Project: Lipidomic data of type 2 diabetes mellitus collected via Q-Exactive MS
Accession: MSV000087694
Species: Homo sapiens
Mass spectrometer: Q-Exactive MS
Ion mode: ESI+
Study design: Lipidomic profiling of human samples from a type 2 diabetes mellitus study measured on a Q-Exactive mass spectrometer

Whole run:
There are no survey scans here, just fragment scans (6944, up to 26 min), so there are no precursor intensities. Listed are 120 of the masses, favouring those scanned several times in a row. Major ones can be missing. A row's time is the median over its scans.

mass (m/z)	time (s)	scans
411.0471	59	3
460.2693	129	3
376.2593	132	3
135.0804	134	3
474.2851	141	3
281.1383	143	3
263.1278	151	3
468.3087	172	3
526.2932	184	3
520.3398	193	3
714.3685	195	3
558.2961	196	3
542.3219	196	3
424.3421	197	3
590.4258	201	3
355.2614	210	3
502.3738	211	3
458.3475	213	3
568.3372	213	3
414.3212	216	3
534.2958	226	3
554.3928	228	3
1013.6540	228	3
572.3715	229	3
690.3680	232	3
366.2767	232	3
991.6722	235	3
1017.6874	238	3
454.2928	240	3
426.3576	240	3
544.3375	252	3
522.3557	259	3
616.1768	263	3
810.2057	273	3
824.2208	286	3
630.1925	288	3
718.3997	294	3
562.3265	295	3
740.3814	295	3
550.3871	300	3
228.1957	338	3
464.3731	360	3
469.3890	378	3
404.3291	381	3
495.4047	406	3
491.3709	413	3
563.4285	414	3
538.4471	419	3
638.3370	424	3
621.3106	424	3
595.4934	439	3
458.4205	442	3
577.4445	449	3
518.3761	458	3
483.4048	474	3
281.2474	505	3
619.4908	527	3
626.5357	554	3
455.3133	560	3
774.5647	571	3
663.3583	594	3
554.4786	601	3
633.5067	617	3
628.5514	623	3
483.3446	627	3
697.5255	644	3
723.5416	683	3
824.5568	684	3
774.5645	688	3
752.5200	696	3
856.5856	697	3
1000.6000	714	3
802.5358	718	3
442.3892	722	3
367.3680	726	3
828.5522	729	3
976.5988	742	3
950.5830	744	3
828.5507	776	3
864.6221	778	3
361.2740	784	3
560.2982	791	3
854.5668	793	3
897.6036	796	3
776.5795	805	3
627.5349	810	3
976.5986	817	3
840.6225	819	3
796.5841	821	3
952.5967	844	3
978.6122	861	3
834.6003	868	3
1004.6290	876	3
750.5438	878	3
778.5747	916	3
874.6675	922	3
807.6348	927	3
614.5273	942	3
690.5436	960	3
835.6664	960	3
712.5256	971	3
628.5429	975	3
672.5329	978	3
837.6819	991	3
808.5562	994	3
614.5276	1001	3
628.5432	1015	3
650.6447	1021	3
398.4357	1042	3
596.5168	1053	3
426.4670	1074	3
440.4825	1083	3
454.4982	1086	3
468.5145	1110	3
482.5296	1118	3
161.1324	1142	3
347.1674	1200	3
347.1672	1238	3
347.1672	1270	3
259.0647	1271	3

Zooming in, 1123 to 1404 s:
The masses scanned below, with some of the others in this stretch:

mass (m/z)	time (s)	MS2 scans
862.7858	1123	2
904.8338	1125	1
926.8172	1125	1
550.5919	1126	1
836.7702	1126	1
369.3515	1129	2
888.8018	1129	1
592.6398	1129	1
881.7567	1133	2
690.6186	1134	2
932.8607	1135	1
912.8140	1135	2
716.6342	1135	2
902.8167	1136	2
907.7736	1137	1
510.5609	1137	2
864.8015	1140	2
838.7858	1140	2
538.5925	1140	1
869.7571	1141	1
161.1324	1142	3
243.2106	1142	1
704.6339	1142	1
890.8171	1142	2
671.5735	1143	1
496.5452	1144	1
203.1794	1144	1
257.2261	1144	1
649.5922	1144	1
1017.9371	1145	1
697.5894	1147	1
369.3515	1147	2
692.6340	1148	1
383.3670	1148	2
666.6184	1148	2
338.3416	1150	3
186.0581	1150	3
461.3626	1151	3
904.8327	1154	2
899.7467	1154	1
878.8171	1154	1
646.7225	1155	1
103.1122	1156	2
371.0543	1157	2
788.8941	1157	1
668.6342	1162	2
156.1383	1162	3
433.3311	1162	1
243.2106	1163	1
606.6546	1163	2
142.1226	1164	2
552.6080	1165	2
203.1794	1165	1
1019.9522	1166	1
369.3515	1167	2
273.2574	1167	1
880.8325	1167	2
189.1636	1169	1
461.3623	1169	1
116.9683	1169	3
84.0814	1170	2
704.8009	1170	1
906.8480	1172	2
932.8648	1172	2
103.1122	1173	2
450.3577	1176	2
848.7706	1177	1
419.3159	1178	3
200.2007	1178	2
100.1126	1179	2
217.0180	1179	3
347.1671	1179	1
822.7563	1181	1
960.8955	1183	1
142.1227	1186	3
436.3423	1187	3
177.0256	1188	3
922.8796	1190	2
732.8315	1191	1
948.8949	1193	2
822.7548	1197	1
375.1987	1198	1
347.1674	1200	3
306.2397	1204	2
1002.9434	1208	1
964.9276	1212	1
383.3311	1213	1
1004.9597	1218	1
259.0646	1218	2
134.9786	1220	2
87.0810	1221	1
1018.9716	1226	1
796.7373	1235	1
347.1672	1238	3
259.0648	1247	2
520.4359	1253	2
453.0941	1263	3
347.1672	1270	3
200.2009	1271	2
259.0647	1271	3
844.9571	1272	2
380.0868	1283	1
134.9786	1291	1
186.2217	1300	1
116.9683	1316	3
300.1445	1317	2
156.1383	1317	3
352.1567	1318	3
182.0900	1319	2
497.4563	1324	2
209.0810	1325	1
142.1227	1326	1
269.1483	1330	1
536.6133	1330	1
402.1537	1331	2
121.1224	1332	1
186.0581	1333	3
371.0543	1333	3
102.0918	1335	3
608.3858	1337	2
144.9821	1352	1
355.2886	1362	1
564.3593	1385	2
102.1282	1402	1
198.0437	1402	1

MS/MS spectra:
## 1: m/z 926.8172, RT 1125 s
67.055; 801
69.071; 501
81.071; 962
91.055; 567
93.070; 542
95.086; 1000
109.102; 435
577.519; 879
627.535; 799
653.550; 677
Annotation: Ion formula C57H109NNaO6+; adduct and structure open. This ion alone may not settle the call.
Peak assignments:
653.550 C41H74NaO4+
627.535 C39H72NaO4+
109.102 C8H13+
95.086 C7H11+
93.070 C7H9+
91.055 C7H7+
81.071 C6H9+
69.071 C5H9+
67.055 C5H7+

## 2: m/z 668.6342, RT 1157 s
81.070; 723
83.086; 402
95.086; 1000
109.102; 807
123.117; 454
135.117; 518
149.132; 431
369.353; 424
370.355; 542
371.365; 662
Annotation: [M+NH4]+ of C45H78O2; a weak lead is CCCCCC=CCC=CCCCCCCCC(=O)OC1CCC2(C)C(CCC3C2CCC2(C)C(C(C)CCCC(C)C)CCC32)C1 or something close to it. Class: Steroids and steroid derivatives.
Peak assignments:
369.353 C27H45+
149.132 C11H17+
135.117 C10H15+
123.117 C9H15+
109.102 C8H13+
95.086 C7H11+
83.086 C6H11+
81.070 C6H9+

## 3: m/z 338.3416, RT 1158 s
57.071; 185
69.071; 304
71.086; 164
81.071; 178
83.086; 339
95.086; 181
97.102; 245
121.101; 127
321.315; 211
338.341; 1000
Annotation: Likely formula C22H43NO ([M+H]+, ion C22H44NO+). Class: Fatty Acyls.
Peak assignments:
338.341 C22H44NO+ precursor
121.101 C9H13+
97.102 C7H13+
95.086 C7H11+
83.086 C6H11+
81.071 C6H9+
71.086 C5H11+
69.071 C5H9+
57.071 C4H9+

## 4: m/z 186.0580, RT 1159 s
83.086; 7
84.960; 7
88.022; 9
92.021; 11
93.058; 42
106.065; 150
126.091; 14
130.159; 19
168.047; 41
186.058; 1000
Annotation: Ion formula probably C8H12NO2S+.
Peak assignments:
186.058 C8H12NO2S+ precursor
168.047 C8H10NOS+
126.091 C7H12NO+
106.065 C7H8N+
93.058 C6H7N+•
88.022 C3H6NS+
83.086 C6H11+

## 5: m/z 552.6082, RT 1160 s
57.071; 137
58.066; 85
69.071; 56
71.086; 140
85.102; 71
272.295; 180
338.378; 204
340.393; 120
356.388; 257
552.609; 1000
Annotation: Likely formula C37H78NO ([M]+, ion C37H78NO+).
Peak assignments:
552.609 C37H78NO+ precursor
338.378 C23H48N+
272.295 C17H38NO+
85.102 C6H13+
71.086 C5H11+
69.071 C5H9+
58.066 C3H8N+
57.071 C4H9+

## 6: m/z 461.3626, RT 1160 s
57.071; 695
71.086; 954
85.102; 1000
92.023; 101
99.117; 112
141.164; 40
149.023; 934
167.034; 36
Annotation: [M+H]+ of C29H48O4; a weak lead is CC(C)CCCCCCCCOC(=O)c1ccccc1C(=O)OCCCCCCCC(C)C or something close to it. Class: Benzene and substituted derivatives.
Ranked candidates for C29H48O4 [M+H]+:
CC(C)CCCCCCCCOC(=O)c1ccccc1C(=O)OCCCCCCCC(C)C, p=16%
1-O-decyl 2-O-undecyl benzene-1,2-dicarboxylate, CCCCCCCCCCCOC(=O)c1ccccc1C(=O)OCCCCCCCCCC, p=8%
CC(C)CCCCCCCCCCOC(=O)c1ccccc1C(=O)OCCCCCC(C)C, p=5%
1-O-decyl 2-O-(9-methyldecyl) benzene-1,2-dicarboxylate, CCCCCCCCCCOC(=O)c1ccccc1C(=O)OCCCCCCCCC(C)C, p=4%
2-O-(8-methylnonyl) 1-O-undecyl benzene-1,2-dicarboxylate, CCCCCCCCCCCOC(=O)c1ccccc1C(=O)OCCCCCCCC(C)C, p=3%
other, p=64%
Peak assignments:
149.023 C8H5O3+
141.164 C10H21+
99.117 C7H15+
85.102 C6H13+
71.086 C5H11+
57.071 C4H9+

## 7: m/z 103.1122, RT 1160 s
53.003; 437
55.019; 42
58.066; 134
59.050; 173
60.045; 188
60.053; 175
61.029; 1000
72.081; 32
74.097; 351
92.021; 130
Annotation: Fragments with one fitting formula: 74.097 C4H12N+.

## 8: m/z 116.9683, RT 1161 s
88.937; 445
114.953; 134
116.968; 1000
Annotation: Reads as inorganic or metal-containing ion.

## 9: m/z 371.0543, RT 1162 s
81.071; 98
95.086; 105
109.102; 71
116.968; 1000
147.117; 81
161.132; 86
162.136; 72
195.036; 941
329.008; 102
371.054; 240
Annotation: Reads as metal adduct ion.

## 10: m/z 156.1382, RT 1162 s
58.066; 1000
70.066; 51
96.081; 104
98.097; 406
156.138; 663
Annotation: Tentatively Triacetonamine, CC1(C)CC(=O)CC(C)(C)N1 (C9H17NO, [M+H]+).
Ranked candidates for C9H17NO [M+H]+:
Triacetonamine, CC1(C)CC(=O)CC(C)(C)N1, p=66%
other, p=34%
Peak assignments:
156.138 C9H18NO+ precursor
98.097 C6H12N+
96.081 C6H10N+
70.066 C4H8N+
58.066 C3H8N+

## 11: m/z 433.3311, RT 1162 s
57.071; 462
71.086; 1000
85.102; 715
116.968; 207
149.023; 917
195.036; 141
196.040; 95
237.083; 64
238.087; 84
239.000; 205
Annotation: Likely formula C27H44O4 ([M+H]+, ion C27H45O4+). Class: Benzene and substituted derivatives.
Ranked candidates for C27H44O4 [M+H]+:
CC(C)CCCCCCCOC(=O)c1ccccc1C(=O)OCCCCCCC(C)C, p=14%
2-O-decyl 1-O-nonyl benzene-1,2-dicarboxylate, CCCCCCCCCCOC(=O)c1ccccc1C(=O)OCCCCCCCCC, p=9%
other, p=77%
Peak assignments:
149.023 C8H5O3+
85.102 C6H13+
71.086 C5H11+
57.071 C4H9+

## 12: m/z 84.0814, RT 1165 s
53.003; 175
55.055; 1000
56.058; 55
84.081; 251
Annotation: Ion formula probably C5H10N+.
Peak assignments:
84.081 C5H10N+ precursor
55.055 C4H7+

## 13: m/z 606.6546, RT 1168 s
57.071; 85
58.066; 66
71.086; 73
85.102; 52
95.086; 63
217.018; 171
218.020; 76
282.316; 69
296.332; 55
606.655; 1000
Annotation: Fragments with one fitting formula: 95.086 C7H11+, 85.102 C6H13+, 71.086 C5H11+.

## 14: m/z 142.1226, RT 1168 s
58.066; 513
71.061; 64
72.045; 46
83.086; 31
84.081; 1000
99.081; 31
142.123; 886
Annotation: Likely formula C8H15NO ([M+H]+, ion C8H16NO+).
Peak assignments:
142.123 C8H16NO+ precursor
84.081 C5H10N+
72.045 C3H6NO+
58.066 C3H8N+

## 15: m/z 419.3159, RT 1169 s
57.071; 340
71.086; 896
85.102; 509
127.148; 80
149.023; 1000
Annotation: Likely formula C26H42O4 ([M+H]+, ion C26H43O4+). Class: Benzene and substituted derivatives.
Peak assignments:
149.023 C8H5O3+
127.148 C9H19+
85.102 C6H13+
71.086 C5H11+
57.071 C4H9+

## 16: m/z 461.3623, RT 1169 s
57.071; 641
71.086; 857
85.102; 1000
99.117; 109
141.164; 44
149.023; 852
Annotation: [M+H]+ of C29H48O4; a weak lead is CC(C)CCCCCCCCOC(=O)c1ccccc1C(=O)OCCCCCCCC(C)C or something close to it. Class: Benzene and substituted derivatives.
Ranked candidates for C29H48O4 [M+H]+:
CC(C)CCCCCCCCOC(=O)c1ccccc1C(=O)OCCCCCCCC(C)C, p=16%
1-O-decyl 2-O-undecyl benzene-1,2-dicarboxylate, CCCCCCCCCCCOC(=O)c1ccccc1C(=O)OCCCCCCCCCC, p=8%
CC(C)CCCCCCCCCCOC(=O)c1ccccc1C(=O)OCCCCCC(C)C, p=5%
1-O-decyl 2-O-(9-methyldecyl) benzene-1,2-dicarboxylate, CCCCCCCCCCOC(=O)c1ccccc1C(=O)OCCCCCCCCC(C)C, p=4%
2-O-(8-methylnonyl) 1-O-undecyl benzene-1,2-dicarboxylate, CCCCCCCCCCCOC(=O)c1ccccc1C(=O)OCCCCCCCC(C)C, p=3%
other, p=64%
Peak assignments:
149.023 C8H5O3+
141.164 C10H21+
99.117 C7H15+
85.102 C6H13+
71.086 C5H11+
57.071 C4H9+

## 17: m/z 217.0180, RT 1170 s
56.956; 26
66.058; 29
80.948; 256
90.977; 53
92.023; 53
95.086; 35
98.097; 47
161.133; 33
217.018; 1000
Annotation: Reads as inorganic or metal-containing ion. This scan alone may not settle the call.

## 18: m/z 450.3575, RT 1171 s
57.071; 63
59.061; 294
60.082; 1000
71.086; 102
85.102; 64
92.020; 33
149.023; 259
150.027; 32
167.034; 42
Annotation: Ion formula probably C27H48NO4+. This ion alone may not settle the call.
Peak assignments:
167.034 C8H7O4+
149.023 C8H5O3+
85.102 C6H13+
71.086 C5H11+
57.071 C4H9+

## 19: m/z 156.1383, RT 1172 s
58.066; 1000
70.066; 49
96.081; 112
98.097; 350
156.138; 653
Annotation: Tentatively Triacetonamine, CC1(C)CC(=O)CC(C)(C)N1 (C9H17NO, [M+H]+).
Ranked candidates for C9H17NO [M+H]+:
Triacetonamine, CC1(C)CC(=O)CC(C)(C)N1, p=66%
other, p=34%
Peak assignments:
156.138 C9H18NO+ precursor
98.097 C6H12N+
96.081 C6H10N+
70.066 C4H8N+
58.066 C3H8N+

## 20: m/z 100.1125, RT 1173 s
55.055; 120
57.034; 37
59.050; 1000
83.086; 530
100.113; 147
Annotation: Ion formula C6H14N+; adduct and structure open. Some main peaks are unassigned, so the spectrum may be mixed.

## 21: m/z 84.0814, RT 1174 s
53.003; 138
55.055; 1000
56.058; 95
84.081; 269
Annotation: Ion formula probably C5H10N+.
Peak assignments:
84.081 C5H10N+ precursor
55.055 C4H7+

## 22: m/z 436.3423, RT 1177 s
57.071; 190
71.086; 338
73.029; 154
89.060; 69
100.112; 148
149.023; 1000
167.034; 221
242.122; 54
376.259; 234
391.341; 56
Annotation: [M+NH4]+ of C26H42O4; a weak lead is Diisononyl phthalate, CC(C)CCCCCCOC(=O)c1ccccc1C(=O)OCCCCCCC(C)C or something close to it. Class: Benzene and substituted derivatives.
Peak assignments:
167.034 C8H7O4+
149.023 C8H5O3+
73.029 C3H5O2+
71.086 C5H11+
57.071 C4H9+

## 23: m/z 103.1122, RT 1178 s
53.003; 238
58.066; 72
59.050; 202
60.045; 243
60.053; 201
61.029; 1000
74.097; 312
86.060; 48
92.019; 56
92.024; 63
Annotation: Fragments with one fitting formula: 74.097 C4H12N+.

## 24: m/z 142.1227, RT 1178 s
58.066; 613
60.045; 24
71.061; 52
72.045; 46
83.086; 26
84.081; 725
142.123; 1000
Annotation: Likely formula C8H15NO ([M+H]+, ion C8H16NO+).
Peak assignments:
142.123 C8H16NO+ precursor
84.081 C5H10N+
72.045 C3H6NO+
58.066 C3H8N+

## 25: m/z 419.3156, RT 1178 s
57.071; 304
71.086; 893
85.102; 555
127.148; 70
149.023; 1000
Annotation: Likely formula C26H42O4 ([M+H]+, ion C26H43O4+). Class: Benzene and substituted derivatives.
Peak assignments:
149.023 C8H5O3+
127.148 C9H19+
85.102 C6H13+
71.086 C5H11+
57.071 C4H9+

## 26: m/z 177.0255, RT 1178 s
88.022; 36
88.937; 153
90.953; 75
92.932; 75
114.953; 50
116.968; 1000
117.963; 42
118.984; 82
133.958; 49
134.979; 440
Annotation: Reads as inorganic or metal-containing ion.

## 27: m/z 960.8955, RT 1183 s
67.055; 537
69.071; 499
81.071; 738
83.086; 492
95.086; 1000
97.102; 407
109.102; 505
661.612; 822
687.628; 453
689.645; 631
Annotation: Ion formula C61H118NO6+; adduct and structure open.
Peak assignments:
689.645 C45H85O4+
109.102 C8H13+
97.102 C7H13+
95.086 C7H11+
83.086 C6H11+
81.071 C6H9+
69.071 C5H9+
67.055 C5H7+

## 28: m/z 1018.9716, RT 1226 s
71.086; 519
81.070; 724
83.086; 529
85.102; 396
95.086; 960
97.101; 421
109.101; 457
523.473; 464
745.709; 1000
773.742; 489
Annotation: Ion formula C65H128NO6+; adduct and structure open. Class: Glycerolipids.
Peak assignments:
773.742 C51H97O4+
745.709 C49H93O4+
109.101 C8H13+
97.101 C7H13+
95.086 C7H11+
85.102 C6H13+
83.086 C6H11+
81.070 C6H9+
71.086 C5H11+

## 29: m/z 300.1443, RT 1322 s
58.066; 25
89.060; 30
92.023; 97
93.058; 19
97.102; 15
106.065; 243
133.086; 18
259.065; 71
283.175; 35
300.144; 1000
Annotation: Fragments with one fitting formula: 106.065 C7H8N+, 89.060 C4H9O2+, 58.066 C3H8N+.

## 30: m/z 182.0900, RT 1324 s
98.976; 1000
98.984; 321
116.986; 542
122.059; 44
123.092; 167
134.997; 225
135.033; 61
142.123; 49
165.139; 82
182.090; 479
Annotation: Unassigned.

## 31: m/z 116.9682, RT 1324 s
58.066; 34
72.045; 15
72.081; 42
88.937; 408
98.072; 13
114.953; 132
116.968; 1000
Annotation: Reads as inorganic or metal-containing ion.

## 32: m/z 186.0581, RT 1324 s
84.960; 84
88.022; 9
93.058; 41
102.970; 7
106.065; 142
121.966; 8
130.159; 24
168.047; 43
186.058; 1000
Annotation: Ion formula probably C8H12NO2S+. May be an in-source fragment.
Peak assignments:
186.058 C8H12NO2S+ precursor
106.065 C7H8N+
93.058 C6H7N+•
88.022 C3H6NS+

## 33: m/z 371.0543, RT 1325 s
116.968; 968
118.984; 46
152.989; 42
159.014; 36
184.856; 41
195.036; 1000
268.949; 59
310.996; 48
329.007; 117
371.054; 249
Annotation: Reads as metal adduct ion.

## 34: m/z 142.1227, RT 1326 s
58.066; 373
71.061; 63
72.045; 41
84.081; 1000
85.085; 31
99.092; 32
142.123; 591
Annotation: Likely formula C8H15NO ([M+H]+, ion C8H16NO+).
Peak assignments:
142.123 C8H16NO+ precursor
84.081 C5H10N+
72.045 C3H6NO+
58.066 C3H8N+

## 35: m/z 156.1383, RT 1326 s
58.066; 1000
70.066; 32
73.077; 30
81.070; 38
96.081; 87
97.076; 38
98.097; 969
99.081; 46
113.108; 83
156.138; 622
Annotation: Tentatively Triacetonamine, CC1(C)CC(=O)CC(C)(C)N1 (C9H17NO, [M+H]+).
Ranked candidates for C9H17NO [M+H]+:
Triacetonamine, CC1(C)CC(=O)CC(C)(C)N1, p=66%
other, p=34%
Peak assignments:
156.138 C9H18NO+ precursor
99.081 C6H11O+
98.097 C6H12N+
96.081 C6H10N+
58.066 C3H8N+

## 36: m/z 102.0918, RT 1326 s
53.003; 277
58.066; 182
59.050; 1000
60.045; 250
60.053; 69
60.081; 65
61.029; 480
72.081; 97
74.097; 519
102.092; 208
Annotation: Ion formula probably C5H12NO+. May be an in-source fragment.
Peak assignments:
102.092 C5H12NO+ precursor
74.097 C4H12N+
72.081 C4H10N+
60.081 C3H10N+
60.045 C2H6NO+
59.050 C3H7O+
58.066 C3H8N+

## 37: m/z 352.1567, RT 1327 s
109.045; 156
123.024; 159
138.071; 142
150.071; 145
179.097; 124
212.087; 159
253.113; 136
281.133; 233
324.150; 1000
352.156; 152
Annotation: Unknown.

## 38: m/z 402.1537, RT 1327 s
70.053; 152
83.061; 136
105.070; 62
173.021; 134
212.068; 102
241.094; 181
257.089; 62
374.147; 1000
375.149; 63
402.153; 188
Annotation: Fragments with one fitting formula: 105.070 C8H9+, 83.061 C4H7N2+.

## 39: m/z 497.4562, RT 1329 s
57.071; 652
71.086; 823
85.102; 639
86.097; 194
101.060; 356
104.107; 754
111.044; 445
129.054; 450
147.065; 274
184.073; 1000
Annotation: Fragments with one fitting formula: 111.044 C6H7O2+, 104.107 C5H14NO+, 101.060 C5H9O2+, 86.097 C5H12N+, 85.102 C6H13+, 71.086 C5H11+. Possible markers: 104.107 (choline).

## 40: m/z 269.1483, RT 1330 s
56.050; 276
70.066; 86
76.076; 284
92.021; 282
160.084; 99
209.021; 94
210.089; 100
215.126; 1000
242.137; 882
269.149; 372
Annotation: Fragments with one fitting formula: 76.076 C3H10NO+, 70.066 C4H8N+.

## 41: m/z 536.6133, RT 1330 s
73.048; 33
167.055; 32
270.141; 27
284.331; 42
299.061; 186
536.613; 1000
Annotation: Reads as siloxane background ion.

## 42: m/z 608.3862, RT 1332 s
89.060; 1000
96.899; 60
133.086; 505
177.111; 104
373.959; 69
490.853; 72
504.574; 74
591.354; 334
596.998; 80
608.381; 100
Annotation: Likely HO-PEG13-OH, OCCOCCOCCOCCOCCOCCOCCOCCOCCOCCOCCOCCOCCO (C26H54O14, [M+NH4]+). Class: Organooxygen compounds. This scan alone may not settle the call.
Ranked candidates for C26H54O14 [M+NH4]+:
HO-PEG13-OH, OCCOCCOCCOCCOCCOCCOCCOCCOCCOCCOCCOCCOCCO, p=72%
other, p=28%
Peak assignments:
608.381 C26H58NO14+ precursor
133.086 C6H13O3+ (*CCOCCOCCO)
89.060 C4H9O2+ (*CCOCCO)

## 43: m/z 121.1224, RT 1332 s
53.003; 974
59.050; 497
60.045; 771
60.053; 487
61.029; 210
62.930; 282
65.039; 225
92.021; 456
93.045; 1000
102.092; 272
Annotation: Not annotated.

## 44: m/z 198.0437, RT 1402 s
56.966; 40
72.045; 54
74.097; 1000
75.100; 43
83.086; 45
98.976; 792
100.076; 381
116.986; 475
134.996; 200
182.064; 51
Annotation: Fragments with one fitting formula: 100.076 C5H10NO+, 74.097 C4H12N+, 72.045 C3H6NO+.

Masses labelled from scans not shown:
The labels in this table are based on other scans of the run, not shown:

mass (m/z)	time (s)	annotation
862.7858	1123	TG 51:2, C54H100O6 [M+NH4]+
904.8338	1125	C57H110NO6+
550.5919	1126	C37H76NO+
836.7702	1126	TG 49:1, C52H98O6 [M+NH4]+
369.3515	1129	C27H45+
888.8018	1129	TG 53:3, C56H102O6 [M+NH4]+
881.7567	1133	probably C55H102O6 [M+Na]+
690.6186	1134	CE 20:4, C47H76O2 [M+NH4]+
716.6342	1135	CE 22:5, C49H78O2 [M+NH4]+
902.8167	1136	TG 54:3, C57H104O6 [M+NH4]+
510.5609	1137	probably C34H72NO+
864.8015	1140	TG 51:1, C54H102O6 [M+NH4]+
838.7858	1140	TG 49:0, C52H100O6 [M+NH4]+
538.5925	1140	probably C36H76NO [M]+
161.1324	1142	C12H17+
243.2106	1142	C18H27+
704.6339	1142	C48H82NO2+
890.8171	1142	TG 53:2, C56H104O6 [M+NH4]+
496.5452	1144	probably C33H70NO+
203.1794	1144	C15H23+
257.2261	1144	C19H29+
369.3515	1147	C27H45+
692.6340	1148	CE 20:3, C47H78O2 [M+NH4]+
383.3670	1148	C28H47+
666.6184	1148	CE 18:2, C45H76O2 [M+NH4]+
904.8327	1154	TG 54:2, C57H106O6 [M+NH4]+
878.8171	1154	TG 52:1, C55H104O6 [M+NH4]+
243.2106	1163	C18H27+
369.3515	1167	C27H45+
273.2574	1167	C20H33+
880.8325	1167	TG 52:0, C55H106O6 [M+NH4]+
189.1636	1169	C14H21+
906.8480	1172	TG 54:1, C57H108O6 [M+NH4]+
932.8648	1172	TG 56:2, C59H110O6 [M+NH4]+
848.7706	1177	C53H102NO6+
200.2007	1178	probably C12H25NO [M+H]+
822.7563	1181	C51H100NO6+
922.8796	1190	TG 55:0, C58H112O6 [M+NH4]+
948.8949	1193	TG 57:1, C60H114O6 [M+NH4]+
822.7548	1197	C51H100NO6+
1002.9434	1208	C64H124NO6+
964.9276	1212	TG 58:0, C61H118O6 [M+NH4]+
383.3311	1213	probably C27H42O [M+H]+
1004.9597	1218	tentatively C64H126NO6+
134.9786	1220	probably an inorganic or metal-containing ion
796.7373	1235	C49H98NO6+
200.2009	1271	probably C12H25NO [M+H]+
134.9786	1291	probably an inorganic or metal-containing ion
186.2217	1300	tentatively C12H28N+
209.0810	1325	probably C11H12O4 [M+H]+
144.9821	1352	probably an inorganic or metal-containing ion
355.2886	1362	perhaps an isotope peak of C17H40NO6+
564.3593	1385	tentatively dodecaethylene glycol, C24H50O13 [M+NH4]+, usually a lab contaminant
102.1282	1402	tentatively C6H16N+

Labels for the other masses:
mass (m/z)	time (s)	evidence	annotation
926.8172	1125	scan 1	probably C57H109NNaO6+
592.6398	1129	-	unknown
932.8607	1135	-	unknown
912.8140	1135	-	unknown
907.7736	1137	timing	probably [M+Na]+ of the molecule that gives 902.8167 (TG 54:3)
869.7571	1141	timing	probably [M+Na]+ of the molecule that gives 864.8015 (TG 51:1)
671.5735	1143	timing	probably [M+Na]+ of the molecule that gives 666.6184 (CE 18:2)
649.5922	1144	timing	probably [M+H]+ of the molecule that gives 666.6184 (CE 18:2)
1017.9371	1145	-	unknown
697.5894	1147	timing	probably [M+Na]+ of the molecule that gives 692.6340 (CE 20:3)
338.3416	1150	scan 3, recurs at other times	probably C22H43NO [M+H]+ (perhaps background, or a peak's tail)
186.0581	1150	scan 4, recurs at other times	tentatively C8H12NO2S+ (perhaps background, or a peak's tail)
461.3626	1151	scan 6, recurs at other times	tentatively CC(C)CCCCCCCCOC(=O)c1ccccc1C(=O)OCCCCCCCC(C)C or an isomer, C29H48O4 [M+H]+, usually a lab contaminant (perhaps background, or a peak's tail)
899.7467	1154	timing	probably [M+K]+ of the molecule that gives 878.8171 (TG 52:1)
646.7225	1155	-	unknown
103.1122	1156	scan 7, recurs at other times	unknown (perhaps background, or a peak's tail)
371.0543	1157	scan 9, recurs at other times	probably a metal adduct ion (perhaps background, or a peak's tail)
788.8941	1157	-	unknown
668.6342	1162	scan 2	tentatively CCCCCC=CCC=CCCCCCCCC(=O)OC1CCC2(C)C(CCC3C2CCC2(C)C(C(C)CCCC(C)C)CCC32)C1 or an isomer, C45H78O2 [M+NH4]+
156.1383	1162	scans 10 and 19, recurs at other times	tentatively Triacetonamine, C9H17NO [M+H]+, usually a lab contaminant (perhaps background, or a peak's tail)
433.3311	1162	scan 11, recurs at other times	probably C27H44O4 [M+H]+ (perhaps background, or a peak's tail)
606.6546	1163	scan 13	unknown
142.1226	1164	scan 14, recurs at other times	probably C8H15NO [M+H]+ (perhaps background, or a peak's tail)
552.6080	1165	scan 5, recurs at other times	probably C37H78NO [M]+ (perhaps background, or a peak's tail)
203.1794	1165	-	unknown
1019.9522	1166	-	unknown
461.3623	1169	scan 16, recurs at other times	tentatively CC(C)CCCCCCCCOC(=O)c1ccccc1C(=O)OCCCCCCCC(C)C or an isomer, C29H48O4 [M+H]+, usually a lab contaminant (perhaps background, or a peak's tail)
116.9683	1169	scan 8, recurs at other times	probably an inorganic or metal-containing ion (perhaps background, or a peak's tail)
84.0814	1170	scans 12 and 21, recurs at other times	tentatively C5H10N+ (perhaps background, or a peak's tail)
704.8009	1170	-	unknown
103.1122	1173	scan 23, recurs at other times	unknown (perhaps background, or a peak's tail)
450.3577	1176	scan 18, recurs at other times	tentatively C27H48NO4+ (perhaps background, or a peak's tail)
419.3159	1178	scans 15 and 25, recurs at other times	probably C26H42O4 [M+H]+ (perhaps background, or a peak's tail)
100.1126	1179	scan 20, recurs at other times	probably C6H14N+ (the spectrum may be mixed) (perhaps background, or a peak's tail)
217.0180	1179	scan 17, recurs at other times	probably an inorganic or metal-containing ion (perhaps background, or a peak's tail)
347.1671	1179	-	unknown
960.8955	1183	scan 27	C61H118NO6+
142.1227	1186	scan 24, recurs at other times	probably C8H15NO [M+H]+ (perhaps background, or a peak's tail)
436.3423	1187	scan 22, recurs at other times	tentatively Diisononyl phthalate or an isomer, C26H42O4 [M+NH4]+, usually a lab contaminant (perhaps background, or a peak's tail)
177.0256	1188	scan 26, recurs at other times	probably an inorganic or metal-containing ion (perhaps background, or a peak's tail)
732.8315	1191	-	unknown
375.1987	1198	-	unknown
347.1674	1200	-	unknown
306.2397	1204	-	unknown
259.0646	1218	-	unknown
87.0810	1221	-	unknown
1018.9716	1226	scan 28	C65H128NO6+
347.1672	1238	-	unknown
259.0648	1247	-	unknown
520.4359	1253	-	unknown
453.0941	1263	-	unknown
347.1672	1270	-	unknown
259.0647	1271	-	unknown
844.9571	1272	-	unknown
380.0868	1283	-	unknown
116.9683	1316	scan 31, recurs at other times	probably an inorganic or metal-containing ion (perhaps background, or a peak's tail)
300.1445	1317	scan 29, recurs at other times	unknown (perhaps background, or a peak's tail)
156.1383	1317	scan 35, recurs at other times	tentatively Triacetonamine, C9H17NO [M+H]+, usually a lab contaminant (perhaps background, or a peak's tail)
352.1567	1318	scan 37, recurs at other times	unknown (perhaps background, or a peak's tail)
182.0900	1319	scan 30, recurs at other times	unknown (perhaps background, or a peak's tail)
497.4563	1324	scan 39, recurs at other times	unknown (perhaps background, or a peak's tail)
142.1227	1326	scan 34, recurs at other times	probably C8H15NO [M+H]+ (perhaps background, or a peak's tail)
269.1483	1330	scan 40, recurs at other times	unknown (perhaps background, or a peak's tail)
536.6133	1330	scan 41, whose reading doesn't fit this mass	unknown
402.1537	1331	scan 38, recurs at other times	unknown (perhaps background, or a peak's tail)
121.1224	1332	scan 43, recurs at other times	unknown (perhaps background, or a peak's tail)
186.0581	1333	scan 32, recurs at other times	tentatively C8H12NO2S+ (perhaps background, or a peak's tail)
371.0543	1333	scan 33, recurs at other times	probably a metal adduct ion (perhaps background, or a peak's tail)
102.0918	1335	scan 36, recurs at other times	tentatively C5H12NO+ (perhaps background, or a peak's tail)
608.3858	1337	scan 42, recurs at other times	likely HO-PEG13-OH, C26H54O14 [M+NH4]+, usually a lab contaminant (perhaps background, or a peak's tail)
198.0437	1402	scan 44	unknown

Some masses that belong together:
- At 1136 s, 2 masses probably come from one molecule, TG 54:3 (C57H104O6): 902.8167 [M+NH4]+ and 907.7736 [M+Na]+.
- At 1140 s, 2 masses probably come from one molecule, TG 51:1 (C54H102O6): 864.8015 [M+NH4]+ and 869.7571 [M+Na]+.
- At 1148 s, 2 masses probably come from one molecule, CE 20:3 (C47H78O2): 692.6340 [M+NH4]+ and 697.5894 [M+Na]+.
- At 1148 s, 3 masses probably come from one molecule, CE 18:2 (C45H76O2): 666.6184 [M+NH4]+, 649.5922 [M+H]+ and 671.5735 [M+Na]+.
- At 1154 s, 2 masses probably come from one molecule, TG 52:1 (C55H104O6): 878.8171 [M+NH4]+ and 899.7467 [M+K]+.